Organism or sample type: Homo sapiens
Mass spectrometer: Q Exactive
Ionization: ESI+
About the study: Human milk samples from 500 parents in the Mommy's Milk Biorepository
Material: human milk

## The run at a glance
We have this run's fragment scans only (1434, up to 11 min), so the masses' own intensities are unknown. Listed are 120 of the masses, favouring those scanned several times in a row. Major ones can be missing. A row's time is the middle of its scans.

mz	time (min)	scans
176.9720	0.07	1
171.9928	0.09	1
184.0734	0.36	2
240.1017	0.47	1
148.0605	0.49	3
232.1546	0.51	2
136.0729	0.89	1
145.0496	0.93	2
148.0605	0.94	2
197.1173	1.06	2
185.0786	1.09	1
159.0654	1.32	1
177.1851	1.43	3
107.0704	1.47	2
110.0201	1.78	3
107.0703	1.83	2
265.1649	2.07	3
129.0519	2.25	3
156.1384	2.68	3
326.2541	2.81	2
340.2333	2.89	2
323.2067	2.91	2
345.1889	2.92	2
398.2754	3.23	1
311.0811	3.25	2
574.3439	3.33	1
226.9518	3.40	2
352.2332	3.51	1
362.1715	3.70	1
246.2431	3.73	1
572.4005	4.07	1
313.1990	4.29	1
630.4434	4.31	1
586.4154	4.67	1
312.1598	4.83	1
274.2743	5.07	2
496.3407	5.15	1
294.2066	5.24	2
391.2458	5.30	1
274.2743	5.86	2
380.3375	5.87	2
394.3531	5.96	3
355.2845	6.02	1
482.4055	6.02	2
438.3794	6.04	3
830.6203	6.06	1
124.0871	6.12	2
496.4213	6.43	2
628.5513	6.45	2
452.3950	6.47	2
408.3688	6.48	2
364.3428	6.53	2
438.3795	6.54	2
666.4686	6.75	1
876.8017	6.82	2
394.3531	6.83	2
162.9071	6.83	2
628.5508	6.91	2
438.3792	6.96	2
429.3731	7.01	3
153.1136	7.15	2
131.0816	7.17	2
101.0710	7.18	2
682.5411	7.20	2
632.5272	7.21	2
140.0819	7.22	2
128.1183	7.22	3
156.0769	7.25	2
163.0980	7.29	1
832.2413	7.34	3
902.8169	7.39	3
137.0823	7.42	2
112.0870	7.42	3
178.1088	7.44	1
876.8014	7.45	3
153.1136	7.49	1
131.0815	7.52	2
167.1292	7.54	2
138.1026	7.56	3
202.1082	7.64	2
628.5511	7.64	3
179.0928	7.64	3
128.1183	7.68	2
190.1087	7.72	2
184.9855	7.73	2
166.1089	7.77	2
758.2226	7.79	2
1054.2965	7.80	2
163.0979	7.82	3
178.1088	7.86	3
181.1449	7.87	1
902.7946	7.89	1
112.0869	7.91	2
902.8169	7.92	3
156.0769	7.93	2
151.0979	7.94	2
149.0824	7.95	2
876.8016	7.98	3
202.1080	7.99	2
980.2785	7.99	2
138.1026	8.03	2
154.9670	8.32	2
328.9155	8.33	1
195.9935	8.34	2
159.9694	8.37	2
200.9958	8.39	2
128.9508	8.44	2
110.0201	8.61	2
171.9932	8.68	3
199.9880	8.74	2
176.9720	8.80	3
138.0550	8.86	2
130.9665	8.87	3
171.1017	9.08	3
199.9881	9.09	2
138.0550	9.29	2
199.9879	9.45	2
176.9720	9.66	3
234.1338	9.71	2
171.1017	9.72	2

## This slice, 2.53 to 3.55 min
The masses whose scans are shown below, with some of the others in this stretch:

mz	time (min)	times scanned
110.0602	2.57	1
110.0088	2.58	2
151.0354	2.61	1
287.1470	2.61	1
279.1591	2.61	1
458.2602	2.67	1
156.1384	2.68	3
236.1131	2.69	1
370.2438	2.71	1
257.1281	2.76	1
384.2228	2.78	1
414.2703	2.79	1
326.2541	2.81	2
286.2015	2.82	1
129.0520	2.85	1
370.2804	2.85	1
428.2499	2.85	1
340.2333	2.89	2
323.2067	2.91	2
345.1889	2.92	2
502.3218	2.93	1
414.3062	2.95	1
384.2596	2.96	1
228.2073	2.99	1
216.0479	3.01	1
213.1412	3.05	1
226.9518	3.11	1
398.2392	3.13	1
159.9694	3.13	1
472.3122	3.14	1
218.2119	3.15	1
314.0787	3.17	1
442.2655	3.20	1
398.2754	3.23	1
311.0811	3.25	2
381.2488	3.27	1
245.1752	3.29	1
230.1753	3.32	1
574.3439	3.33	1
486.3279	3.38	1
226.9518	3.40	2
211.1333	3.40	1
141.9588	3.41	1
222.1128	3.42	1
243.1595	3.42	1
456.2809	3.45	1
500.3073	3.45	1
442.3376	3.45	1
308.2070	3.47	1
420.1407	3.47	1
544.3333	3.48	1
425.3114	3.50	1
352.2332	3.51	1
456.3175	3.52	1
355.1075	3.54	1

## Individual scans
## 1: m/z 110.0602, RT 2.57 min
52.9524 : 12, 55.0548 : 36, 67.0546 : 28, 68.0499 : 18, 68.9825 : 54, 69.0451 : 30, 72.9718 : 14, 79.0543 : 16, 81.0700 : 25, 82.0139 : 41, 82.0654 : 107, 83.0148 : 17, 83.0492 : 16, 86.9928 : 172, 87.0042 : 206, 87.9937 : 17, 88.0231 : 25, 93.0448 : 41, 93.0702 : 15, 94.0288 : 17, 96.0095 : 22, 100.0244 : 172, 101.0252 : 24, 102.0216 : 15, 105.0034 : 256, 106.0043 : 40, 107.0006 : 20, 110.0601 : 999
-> Tentative composition C6H8NO+. This scan alone may not settle the call.

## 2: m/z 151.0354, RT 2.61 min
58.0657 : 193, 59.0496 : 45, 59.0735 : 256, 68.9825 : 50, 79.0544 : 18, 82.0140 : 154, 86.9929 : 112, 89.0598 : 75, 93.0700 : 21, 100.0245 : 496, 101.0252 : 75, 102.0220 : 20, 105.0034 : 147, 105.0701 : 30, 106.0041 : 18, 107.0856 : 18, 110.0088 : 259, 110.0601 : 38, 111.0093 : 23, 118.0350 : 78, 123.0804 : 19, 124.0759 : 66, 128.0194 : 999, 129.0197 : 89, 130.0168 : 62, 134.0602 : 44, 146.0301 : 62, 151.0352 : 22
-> Probably not a sample metabolite as such: magnesium adduct ion, MgC5H7N2O2+. This scan alone may not settle the call. Estimated probability 0.77.

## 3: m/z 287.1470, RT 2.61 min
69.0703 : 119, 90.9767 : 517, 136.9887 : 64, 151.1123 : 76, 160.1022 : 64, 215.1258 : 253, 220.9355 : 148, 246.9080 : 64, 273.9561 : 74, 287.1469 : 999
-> The ion is C12H24NaO6+. This ion alone may not settle the call.

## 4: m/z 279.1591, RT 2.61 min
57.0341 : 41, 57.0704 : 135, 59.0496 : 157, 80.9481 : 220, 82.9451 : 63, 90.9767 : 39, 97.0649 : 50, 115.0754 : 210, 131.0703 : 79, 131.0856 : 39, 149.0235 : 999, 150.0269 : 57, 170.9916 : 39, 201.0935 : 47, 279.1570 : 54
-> C16H23O4+; most likely C16H22O4 as [M+H]+. No structure assigned. Estimated probability 0.94.
Annotated peaks:
- 279.1570 C16H23O4+ precursor
- 149.0235 C8H5O3+
- 131.0703 C6H11O3+
- 115.0754 C6H11O2+
- 97.0649 C6H9O+
- 59.0496 C3H7O+
- 57.0704 C4H9+
- 57.0341 C3H5O+

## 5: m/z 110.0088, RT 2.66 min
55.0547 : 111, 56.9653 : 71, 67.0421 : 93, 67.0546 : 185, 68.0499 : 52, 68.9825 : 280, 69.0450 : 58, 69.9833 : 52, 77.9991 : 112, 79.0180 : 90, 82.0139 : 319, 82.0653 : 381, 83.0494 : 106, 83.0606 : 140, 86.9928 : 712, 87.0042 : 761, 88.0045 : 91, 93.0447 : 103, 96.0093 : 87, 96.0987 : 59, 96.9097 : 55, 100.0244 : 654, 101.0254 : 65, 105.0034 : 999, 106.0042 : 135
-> Probably not a sample metabolite as such: magnesium adduct ion, MgC3H4NO2+. Estimated probability 0.96.

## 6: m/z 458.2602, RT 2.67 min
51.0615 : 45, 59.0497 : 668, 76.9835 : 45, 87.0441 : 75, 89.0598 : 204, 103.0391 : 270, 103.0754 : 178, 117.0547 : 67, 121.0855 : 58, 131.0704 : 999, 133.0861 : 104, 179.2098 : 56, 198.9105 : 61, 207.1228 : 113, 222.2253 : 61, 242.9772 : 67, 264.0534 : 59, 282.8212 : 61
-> Tentative composition C19H40NO11+. The call may need more than this one scan. Estimated probability 0.63.
Structure candidates for C19H36O11 [M+NH4]+, most likely first:
- O=C(O)CCCC(=O)OCCOCCOCCOCCOCCOCCOCCO (in silico) 0.10
- other 0.90
Annotated peaks:
- 207.1228 C9H19O5+
- 133.0861 C6H13O3+
- 131.0704 C6H11O3+
- 121.0855 C5H13O3+
- 117.0547 C5H9O3+
- 103.0754 C5H11O2+
- 103.0391 C4H7O3+
- 89.0598 C4H9O2+
- 87.0441 C4H7O2+
- 59.0497 C3H7O+

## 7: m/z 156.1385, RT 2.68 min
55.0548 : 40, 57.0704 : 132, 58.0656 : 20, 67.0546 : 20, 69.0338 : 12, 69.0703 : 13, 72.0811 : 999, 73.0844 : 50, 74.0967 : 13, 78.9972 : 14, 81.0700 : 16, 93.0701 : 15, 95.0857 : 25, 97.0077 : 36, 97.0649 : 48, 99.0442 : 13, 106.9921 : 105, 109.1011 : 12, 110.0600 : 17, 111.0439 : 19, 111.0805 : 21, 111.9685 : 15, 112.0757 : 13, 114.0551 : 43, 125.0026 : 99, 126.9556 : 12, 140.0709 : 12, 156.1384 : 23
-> C9H18NO+; most likely C9H17NO as [M+H]+. No structure assigned. Estimated probability 0.79.
Annotated peaks:
- 156.1384 C9H18NO+ precursor
- 97.0649 C6H9O+
- 72.0811 C4H10N+
- 57.0704 C4H9+

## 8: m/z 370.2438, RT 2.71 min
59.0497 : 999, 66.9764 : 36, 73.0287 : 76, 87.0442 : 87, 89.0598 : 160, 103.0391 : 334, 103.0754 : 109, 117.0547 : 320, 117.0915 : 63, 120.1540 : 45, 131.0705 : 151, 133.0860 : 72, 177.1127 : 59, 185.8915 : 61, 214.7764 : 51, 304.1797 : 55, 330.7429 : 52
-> C16H36NO8+; most likely C16H32O8 as [M+NH4]+. No structure assigned. Estimated probability 0.92.
Structure candidates for C16H32O8 [M+NH4]+, most likely first:
- CC(C)(C)OC(=O)COCCOCCOCCOCCOCCO 0.19
- other 0.81
Annotated peaks:
- 177.1127 C8H17O4+
- 133.0860 C6H13O3+
- 131.0705 C6H11O3+
- 117.0915 C6H13O2+
- 117.0547 C5H9O3+
- 103.0754 C5H11O2+
- 103.0391 C4H7O3+
- 89.0598 C4H9O2+
- 87.0442 C4H7O2+
- 73.0287 C3H5O2+
- 59.0497 C3H7O+

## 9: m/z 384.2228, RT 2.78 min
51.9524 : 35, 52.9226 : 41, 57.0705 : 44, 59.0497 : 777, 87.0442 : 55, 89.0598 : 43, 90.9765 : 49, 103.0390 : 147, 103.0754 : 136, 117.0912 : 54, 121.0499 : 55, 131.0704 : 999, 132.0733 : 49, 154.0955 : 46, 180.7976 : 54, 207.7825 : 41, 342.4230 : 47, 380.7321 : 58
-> C16H34NO9+; most likely C16H30O9 as [M+NH4]+. No structure assigned. Estimated probability 0.92.
Structure candidates for C16H30O9 [M+NH4]+, most likely first:
- CCOC(=O)COCCOCCOCCOCCOCC(=O)OCC 0.49
- CC(C)(C)OC(=O)COCCOCCOCCOCCOCC(=O)O 0.12
- CC(C)(C)OOC(=O)COCCOCCOCC(=O)OOC(C)(C)C 0.06
- other 0.33
Annotated peaks:
- 131.0704 C6H11O3+
- 121.0499 C4H9O4+
- 117.0912 C6H13O2+
- 103.0754 C5H11O2+
- 103.0390 C4H7O3+
- 89.0598 C4H9O2+
- 87.0442 C4H7O2+
- 59.0497 C3H7O+
- 57.0705 C4H9+

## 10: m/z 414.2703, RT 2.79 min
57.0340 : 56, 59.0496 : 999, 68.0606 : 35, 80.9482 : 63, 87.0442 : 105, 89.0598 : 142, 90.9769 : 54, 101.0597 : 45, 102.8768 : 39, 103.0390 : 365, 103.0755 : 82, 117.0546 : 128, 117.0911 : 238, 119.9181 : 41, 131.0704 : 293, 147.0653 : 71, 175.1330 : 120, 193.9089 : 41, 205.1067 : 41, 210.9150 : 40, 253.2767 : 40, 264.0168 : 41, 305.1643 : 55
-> C18H40NO9+; most likely C18H36O9 as [M+NH4]+. No structure assigned. Estimated probability 0.94. Likely class: Carboxylic acids and derivatives.
Structure candidates for C18H36O9 [M+NH4]+, most likely first:
- COC(=O)COCCOCCOCCOCCOCCOCCOC(C)C 0.24
- COCCOCCOCCOCCOCCOCCOCC(=O)OC(C)C (in silico) 0.03
- other 0.73
Annotated peaks:
- 205.1067 C9H17O5+
- 175.1330 C9H19O3+
- 147.0653 C6H11O4+
- 131.0704 C6H11O3+
- 117.0911 C6H13O2+
- 117.0546 C5H9O3+
- 103.0755 C5H11O2+
- 103.0390 C4H7O3+
- 101.0597 C5H9O2+
- 89.0598 C4H9O2+
- 87.0442 C4H7O2+
- 59.0496 C3H7O+
- 57.0340 C3H5O+

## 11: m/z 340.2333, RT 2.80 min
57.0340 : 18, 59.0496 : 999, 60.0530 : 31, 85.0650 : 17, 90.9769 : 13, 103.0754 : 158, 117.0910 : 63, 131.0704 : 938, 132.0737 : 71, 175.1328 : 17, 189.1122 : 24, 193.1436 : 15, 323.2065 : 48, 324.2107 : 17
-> C15H34NO7+; most likely C15H30O7 as [M+NH4]+. No structure assigned. Estimated probability 1.00.
Structure candidates for C15H30O7 [M+NH4]+, most likely first:
- CC(O)COC(C)COC(C)COC(C)COC(C)C(=O)O (in silico) 0.17
- other 0.83
Annotated peaks:
- 323.2065 C15H31O7+
- 131.0704 C6H11O3+
- 117.0910 C6H13O2+
- 103.0754 C5H11O2+
- 59.0496 C3H7O+

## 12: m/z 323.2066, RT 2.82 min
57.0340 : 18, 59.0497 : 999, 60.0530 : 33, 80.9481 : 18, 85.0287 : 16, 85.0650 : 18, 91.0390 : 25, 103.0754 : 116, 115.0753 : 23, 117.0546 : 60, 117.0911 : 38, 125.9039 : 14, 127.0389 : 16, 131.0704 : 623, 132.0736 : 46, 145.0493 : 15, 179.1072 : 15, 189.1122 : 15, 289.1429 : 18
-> Elutes with scan 11, and the two masses fit one molecule, C15H30O7, as [M+NH4]+ there and [M+H]+ here. So this ion is probably C15H31O7+.
Annotated peaks:
- 189.1122 C9H17O4+
- 131.0704 C6H11O3+
- 117.0911 C6H13O2+
- 115.0753 C6H11O2+
- 59.0497 C3H7O+
- 57.0340 C3H5O+

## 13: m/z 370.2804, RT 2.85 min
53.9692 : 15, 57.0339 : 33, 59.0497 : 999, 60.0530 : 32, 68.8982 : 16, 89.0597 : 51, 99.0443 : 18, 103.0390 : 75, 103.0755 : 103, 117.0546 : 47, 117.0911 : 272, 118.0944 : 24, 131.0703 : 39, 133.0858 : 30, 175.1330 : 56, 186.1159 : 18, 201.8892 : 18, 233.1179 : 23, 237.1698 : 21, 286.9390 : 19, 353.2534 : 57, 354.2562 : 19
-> C17H40NO7+; most likely C17H36O7 as [M+NH4]+. No structure assigned. Estimated probability 0.91.
Structure candidates for C17H36O7 [M+NH4]+, most likely first:
- CC(O)COC(C)COC(C)COC(C)COC(C)COCCO (in silico) 0.10
- CC(CO)OCC(C)OCC(C)OCC(C)OCC(C)OCCO (in silico) 0.03
- other 0.87
Annotated peaks:
- 353.2534 C17H37O7+
- 175.1330 C9H19O3+
- 117.0911 C6H13O2+
- 117.0546 C5H9O3+
- 103.0755 C5H11O2+
- 103.0390 C4H7O3+
- 89.0597 C4H9O2+
- 59.0497 C3H7O+

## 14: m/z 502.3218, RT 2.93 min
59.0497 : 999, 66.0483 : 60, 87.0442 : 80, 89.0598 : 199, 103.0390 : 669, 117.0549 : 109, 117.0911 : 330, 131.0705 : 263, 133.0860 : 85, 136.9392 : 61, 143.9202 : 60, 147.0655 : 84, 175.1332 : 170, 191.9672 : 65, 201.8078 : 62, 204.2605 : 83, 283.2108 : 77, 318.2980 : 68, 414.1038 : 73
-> C22H48NO11+; most likely C22H44O11 as [M+NH4]+. No structure assigned. Estimated probability 0.90. Likely class: Carboxylic acids and derivatives.
Structure candidates for C22H44O11 [M+NH4]+, most likely first:
- CC(C)(C)OC(=O)COCCOCCOCCOCCOCCOCCOCCOCCO 0.17
- COCCOCCOCCOCCOCCOCCOCCOCCOCC(=O)OC(C)C (in silico) 0.04
- other 0.79
Annotated peaks:
- 175.1332 C9H19O3+
- 147.0655 C6H11O4+
- 133.0860 C6H13O3+
- 131.0705 C6H11O3+
- 117.0911 C6H13O2+
- 117.0549 C5H9O3+
- 103.0390 C4H7O3+
- 89.0598 C4H9O2+
- 87.0442 C4H7O2+
- 59.0497 C3H7O+

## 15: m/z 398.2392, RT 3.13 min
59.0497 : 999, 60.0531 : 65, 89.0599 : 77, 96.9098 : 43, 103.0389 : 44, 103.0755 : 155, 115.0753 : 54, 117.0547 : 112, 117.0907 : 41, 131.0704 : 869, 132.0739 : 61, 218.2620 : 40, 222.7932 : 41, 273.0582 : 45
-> C17H36NO9+; most likely C17H32O9 as [M+NH4]+. No structure assigned. Estimated probability 0.94.
Annotated peaks:
- 131.0704 C6H11O3+
- 117.0907 C6H13O2+
- 117.0547 C5H9O3+
- 115.0753 C6H11O2+
- 103.0755 C5H11O2+
- 103.0389 C4H7O3+
- 89.0599 C4H9O2+
- 59.0497 C3H7O+

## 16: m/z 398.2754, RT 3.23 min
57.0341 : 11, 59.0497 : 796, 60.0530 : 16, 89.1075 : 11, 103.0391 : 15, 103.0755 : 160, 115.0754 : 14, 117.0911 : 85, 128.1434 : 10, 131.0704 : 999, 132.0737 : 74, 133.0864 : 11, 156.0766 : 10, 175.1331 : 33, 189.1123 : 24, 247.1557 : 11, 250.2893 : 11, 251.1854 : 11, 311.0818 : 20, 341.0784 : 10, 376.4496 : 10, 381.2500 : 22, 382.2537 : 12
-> C18H40NO8+; most likely C18H36O8 as [M+NH4]+. No structure assigned. Estimated probability 0.99.
Structure candidates for C18H36O8 [M+NH4]+, most likely first:
- CC(O)COC(C)COC(C)COC(C)COC(C)COC(C)C(=O)O (in silico) 0.20
- CC(O)COC(C)COC(C)COC(C)C(=O)OC(C)COC(C)CO 0.03
- other 0.77
Annotated peaks:
- 131.0704 C6H11O3+
- 117.0911 C6H13O2+
- 103.0755 C5H11O2+
- 59.0497 C3H7O+

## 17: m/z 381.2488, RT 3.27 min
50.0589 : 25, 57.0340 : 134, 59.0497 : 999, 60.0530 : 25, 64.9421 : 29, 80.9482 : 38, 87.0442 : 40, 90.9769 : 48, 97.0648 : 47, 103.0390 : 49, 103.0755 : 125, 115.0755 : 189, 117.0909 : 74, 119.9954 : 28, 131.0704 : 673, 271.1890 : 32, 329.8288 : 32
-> Elutes with scan 16, and together they fit one molecule, C18H36O8, as [M+NH4]+ there and [M+H]+ here. So this ion is probably C18H37O8+.
Structure candidates for C18H36O8 [M+H]+, most likely first:
- CC(O)COC(C)COC(C)COC(C)COC(C)COC(C)C(=O)O (in silico) 0.18
- CC(O)COC(C)COC(C)COC(C)C(=O)OC(C)COC(C)CO 0.05
- CC(O)COC(C)COC(C)COC(C)COC(C)COCCC(=O)O 0.03
- other 0.74
Annotated peaks:
- 131.0704 C6H11O3+
- 117.0909 C6H13O2+
- 115.0755 C6H11O2+
- 103.0755 C5H11O2+
- 103.0390 C4H7O3+
- 97.0648 C6H9O+
- 87.0442 C4H7O2+
- 59.0497 C3H7O+
- 57.0340 C3H5O+

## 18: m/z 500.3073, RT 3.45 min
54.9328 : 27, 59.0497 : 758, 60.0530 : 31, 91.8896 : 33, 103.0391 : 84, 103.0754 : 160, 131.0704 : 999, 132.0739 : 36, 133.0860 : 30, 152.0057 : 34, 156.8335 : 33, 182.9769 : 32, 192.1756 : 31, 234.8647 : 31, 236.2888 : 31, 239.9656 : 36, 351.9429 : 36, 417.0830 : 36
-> C22H46NO11+; most likely C22H42O11 as [M+NH4]+. No structure assigned. Estimated probability 0.95.
Annotated peaks:
- 131.0704 C6H11O3+
- 103.0754 C5H11O2+
- 103.0391 C4H7O3+
- 59.0497 C3H7O+

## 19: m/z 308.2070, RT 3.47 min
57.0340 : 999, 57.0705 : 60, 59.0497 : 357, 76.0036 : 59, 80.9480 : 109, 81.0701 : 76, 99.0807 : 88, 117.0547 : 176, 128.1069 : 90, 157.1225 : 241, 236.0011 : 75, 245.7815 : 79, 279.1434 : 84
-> C14H30NO6+; most likely C14H26O6 as [M+NH4]+. No structure assigned. Estimated probability 0.97.
Annotated peaks:
- 157.1225 C9H17O2+
- 117.0547 C5H9O3+
- 99.0807 C6H11O+
- 81.0701 C6H9+
- 59.0497 C3H7O+
- 57.0705 C4H9+
- 57.0340 C3H5O+

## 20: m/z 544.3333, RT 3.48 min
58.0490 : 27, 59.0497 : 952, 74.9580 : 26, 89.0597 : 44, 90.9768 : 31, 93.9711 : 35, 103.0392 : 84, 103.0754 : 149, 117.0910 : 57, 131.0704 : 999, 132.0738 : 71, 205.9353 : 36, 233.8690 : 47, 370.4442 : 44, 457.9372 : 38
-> C24H50NO12+; most likely C24H46O12 as [M+NH4]+. No structure assigned. Estimated probability 0.99.
Annotated peaks:
- 131.0704 C6H11O3+
- 117.0910 C6H13O2+
- 103.0754 C5H11O2+
- 103.0392 C4H7O3+
- 89.0597 C4H9O2+
- 59.0497 C3H7O+

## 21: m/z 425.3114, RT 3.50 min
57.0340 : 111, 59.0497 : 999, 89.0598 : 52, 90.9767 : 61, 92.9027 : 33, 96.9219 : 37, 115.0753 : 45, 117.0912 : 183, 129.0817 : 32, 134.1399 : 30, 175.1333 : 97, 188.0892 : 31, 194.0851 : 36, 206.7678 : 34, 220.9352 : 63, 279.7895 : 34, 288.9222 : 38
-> C21H44O8, seen as [M+H]+; assigned to PPG (7), CC(O)COC(C)COC(C)COC(C)COC(C)COC(C)COC(C)CO. Estimated probability 0.94.
Structure candidates for C21H44O8 [M+H]+, most likely first:
- PPG (7), CC(O)COC(C)COC(C)COC(C)COC(C)COC(C)COC(C)CO 0.94
- other 0.06
Annotated peaks:
- 175.1333 C9H19O3+
- 117.0912 C6H13O2+
- 115.0753 C6H11O2+
- 89.0598 C4H9O2+
- 59.0497 C3H7O+
- 57.0340 C3H5O+

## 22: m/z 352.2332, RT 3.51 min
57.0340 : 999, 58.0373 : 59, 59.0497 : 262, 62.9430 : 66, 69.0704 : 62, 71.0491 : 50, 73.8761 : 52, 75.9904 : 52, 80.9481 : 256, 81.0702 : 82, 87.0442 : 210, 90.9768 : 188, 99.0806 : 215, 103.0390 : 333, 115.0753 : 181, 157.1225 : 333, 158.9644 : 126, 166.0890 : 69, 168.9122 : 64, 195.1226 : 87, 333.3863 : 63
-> C16H34NO7+; most likely C16H30O7 as [M+NH4]+. No structure assigned. Estimated probability 0.97.
Annotated peaks:
- 195.1226 C8H19O5+
- 157.1225 C9H17O2+
- 115.0753 C6H11O2+
- 103.0390 C4H7O3+
- 99.0806 C6H11O+
- 87.0442 C4H7O2+
- 81.0702 C6H9+
- 71.0491 C4H7O+
- 69.0704 C5H9+
- 59.0497 C3H7O+
- 57.0340 C3H5O+

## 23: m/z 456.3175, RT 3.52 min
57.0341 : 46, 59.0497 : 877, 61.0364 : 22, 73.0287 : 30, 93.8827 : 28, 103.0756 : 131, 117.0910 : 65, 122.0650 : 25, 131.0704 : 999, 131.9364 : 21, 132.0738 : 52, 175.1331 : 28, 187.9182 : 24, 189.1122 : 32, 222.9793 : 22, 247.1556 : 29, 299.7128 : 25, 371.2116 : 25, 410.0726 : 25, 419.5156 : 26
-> C21H46NO9+; most likely C21H42O9 as [M+NH4]+. No structure assigned. Estimated probability 0.98.
Structure candidates for C21H42O9 [M+NH4]+, most likely first:
- CC(O)COC(C)COC(C)COC(C)COC(C)COC(C)COC(C)C(=O)O (in silico) 0.15
- CC(O)COC(C)COC(C)COC(C)COC(C)COC(C)COCCC(=O)O 0.05
- other 0.80
Annotated peaks:
- 131.0704 C6H11O3+
- 117.0910 C6H13O2+
- 103.0756 C5H11O2+
- 59.0497 C3H7O+
- 57.0341 C3H5O+

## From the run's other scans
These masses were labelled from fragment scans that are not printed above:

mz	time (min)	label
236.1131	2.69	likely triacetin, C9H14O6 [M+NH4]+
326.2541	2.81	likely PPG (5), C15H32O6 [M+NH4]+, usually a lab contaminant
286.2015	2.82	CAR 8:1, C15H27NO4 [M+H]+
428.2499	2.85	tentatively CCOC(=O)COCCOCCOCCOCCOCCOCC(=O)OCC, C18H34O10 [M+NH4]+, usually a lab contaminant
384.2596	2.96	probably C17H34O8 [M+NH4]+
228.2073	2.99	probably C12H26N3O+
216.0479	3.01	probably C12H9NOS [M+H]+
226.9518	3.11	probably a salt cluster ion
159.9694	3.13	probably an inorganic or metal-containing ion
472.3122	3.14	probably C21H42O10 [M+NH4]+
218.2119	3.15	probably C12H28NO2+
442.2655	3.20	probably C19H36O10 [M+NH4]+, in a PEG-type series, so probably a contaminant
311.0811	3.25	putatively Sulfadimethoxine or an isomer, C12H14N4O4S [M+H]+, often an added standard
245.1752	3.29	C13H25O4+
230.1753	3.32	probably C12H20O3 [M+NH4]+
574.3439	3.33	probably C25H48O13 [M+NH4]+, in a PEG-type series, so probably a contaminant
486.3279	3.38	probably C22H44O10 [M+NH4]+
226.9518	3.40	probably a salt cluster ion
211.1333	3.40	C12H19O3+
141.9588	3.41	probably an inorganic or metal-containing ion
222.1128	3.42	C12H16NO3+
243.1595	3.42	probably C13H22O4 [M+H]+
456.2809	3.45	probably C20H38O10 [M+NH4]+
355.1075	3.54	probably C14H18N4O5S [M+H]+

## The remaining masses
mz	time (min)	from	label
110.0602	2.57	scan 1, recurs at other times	tentatively C6H8NO+ (perhaps background, or a peak's tail)
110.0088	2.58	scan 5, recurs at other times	probably a magnesium adduct ion (perhaps background, or a peak's tail)
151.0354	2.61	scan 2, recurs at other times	probably a magnesium adduct ion (perhaps background, or a peak's tail)
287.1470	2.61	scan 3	probably C12H24NaO6+
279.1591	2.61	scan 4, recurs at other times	probably C16H22O4 [M+H]+ (perhaps background, or a peak's tail)
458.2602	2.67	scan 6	tentatively C19H40NO11+
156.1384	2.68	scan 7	probably C9H17NO [M+H]+
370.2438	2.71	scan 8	probably C16H32O8 [M+NH4]+
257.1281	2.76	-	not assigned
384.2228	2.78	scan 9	probably C16H30O9 [M+NH4]+
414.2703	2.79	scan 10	probably C18H36O9 [M+NH4]+
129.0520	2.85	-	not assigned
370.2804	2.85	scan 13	probably C17H36O7 [M+NH4]+
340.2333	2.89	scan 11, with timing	probably [M+NH4]+ of the molecule that gives 323.2067 (C15H30O7)
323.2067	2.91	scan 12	probably C15H30O7 [M+H]+
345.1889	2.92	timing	probably [M+Na]+ of the molecule that gives 323.2067 (C15H30O7)
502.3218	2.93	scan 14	probably C22H44O11 [M+NH4]+
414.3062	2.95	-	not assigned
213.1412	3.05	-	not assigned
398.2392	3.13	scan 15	probably C17H32O9 [M+NH4]+, in a PEG-type series, so probably a contaminant
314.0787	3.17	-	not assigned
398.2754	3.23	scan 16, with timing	probably [M+NH4]+ of the molecule that gives 381.2488 (C18H36O8)
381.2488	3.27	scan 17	probably C18H36O8 [M+H]+
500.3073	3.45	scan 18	probably C22H42O11 [M+NH4]+
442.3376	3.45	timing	probably [M+NH4]+ of the molecule that gives 425.3114 (PPG (7)), usually a lab contaminant
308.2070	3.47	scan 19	probably C14H26O6 [M+NH4]+
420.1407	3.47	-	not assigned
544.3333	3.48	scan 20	probably C24H46O12 [M+NH4]+
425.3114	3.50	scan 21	PPG (7), C21H44O8 [M+H]+, usually a lab contaminant
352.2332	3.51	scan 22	probably C16H30O7 [M+NH4]+
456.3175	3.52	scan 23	probably C21H42O9 [M+NH4]+

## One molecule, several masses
- At 2.91 min, 3 masses probably come from one molecule, C15H30O7: 323.2067 [M+H]+, 345.1889 [M+Na]+ and 340.2333 [M+NH4]+.
- At 3.27 min, 2 masses probably come from one molecule, C18H36O8: 381.2488 [M+H]+ and 398.2754 [M+NH4]+.
- At 3.50 min, 2 masses probably come from one molecule, PPG (7) (C21H44O8), usually a lab contaminant: 425.3114 [M+H]+ and 442.3376 [M+NH4]+.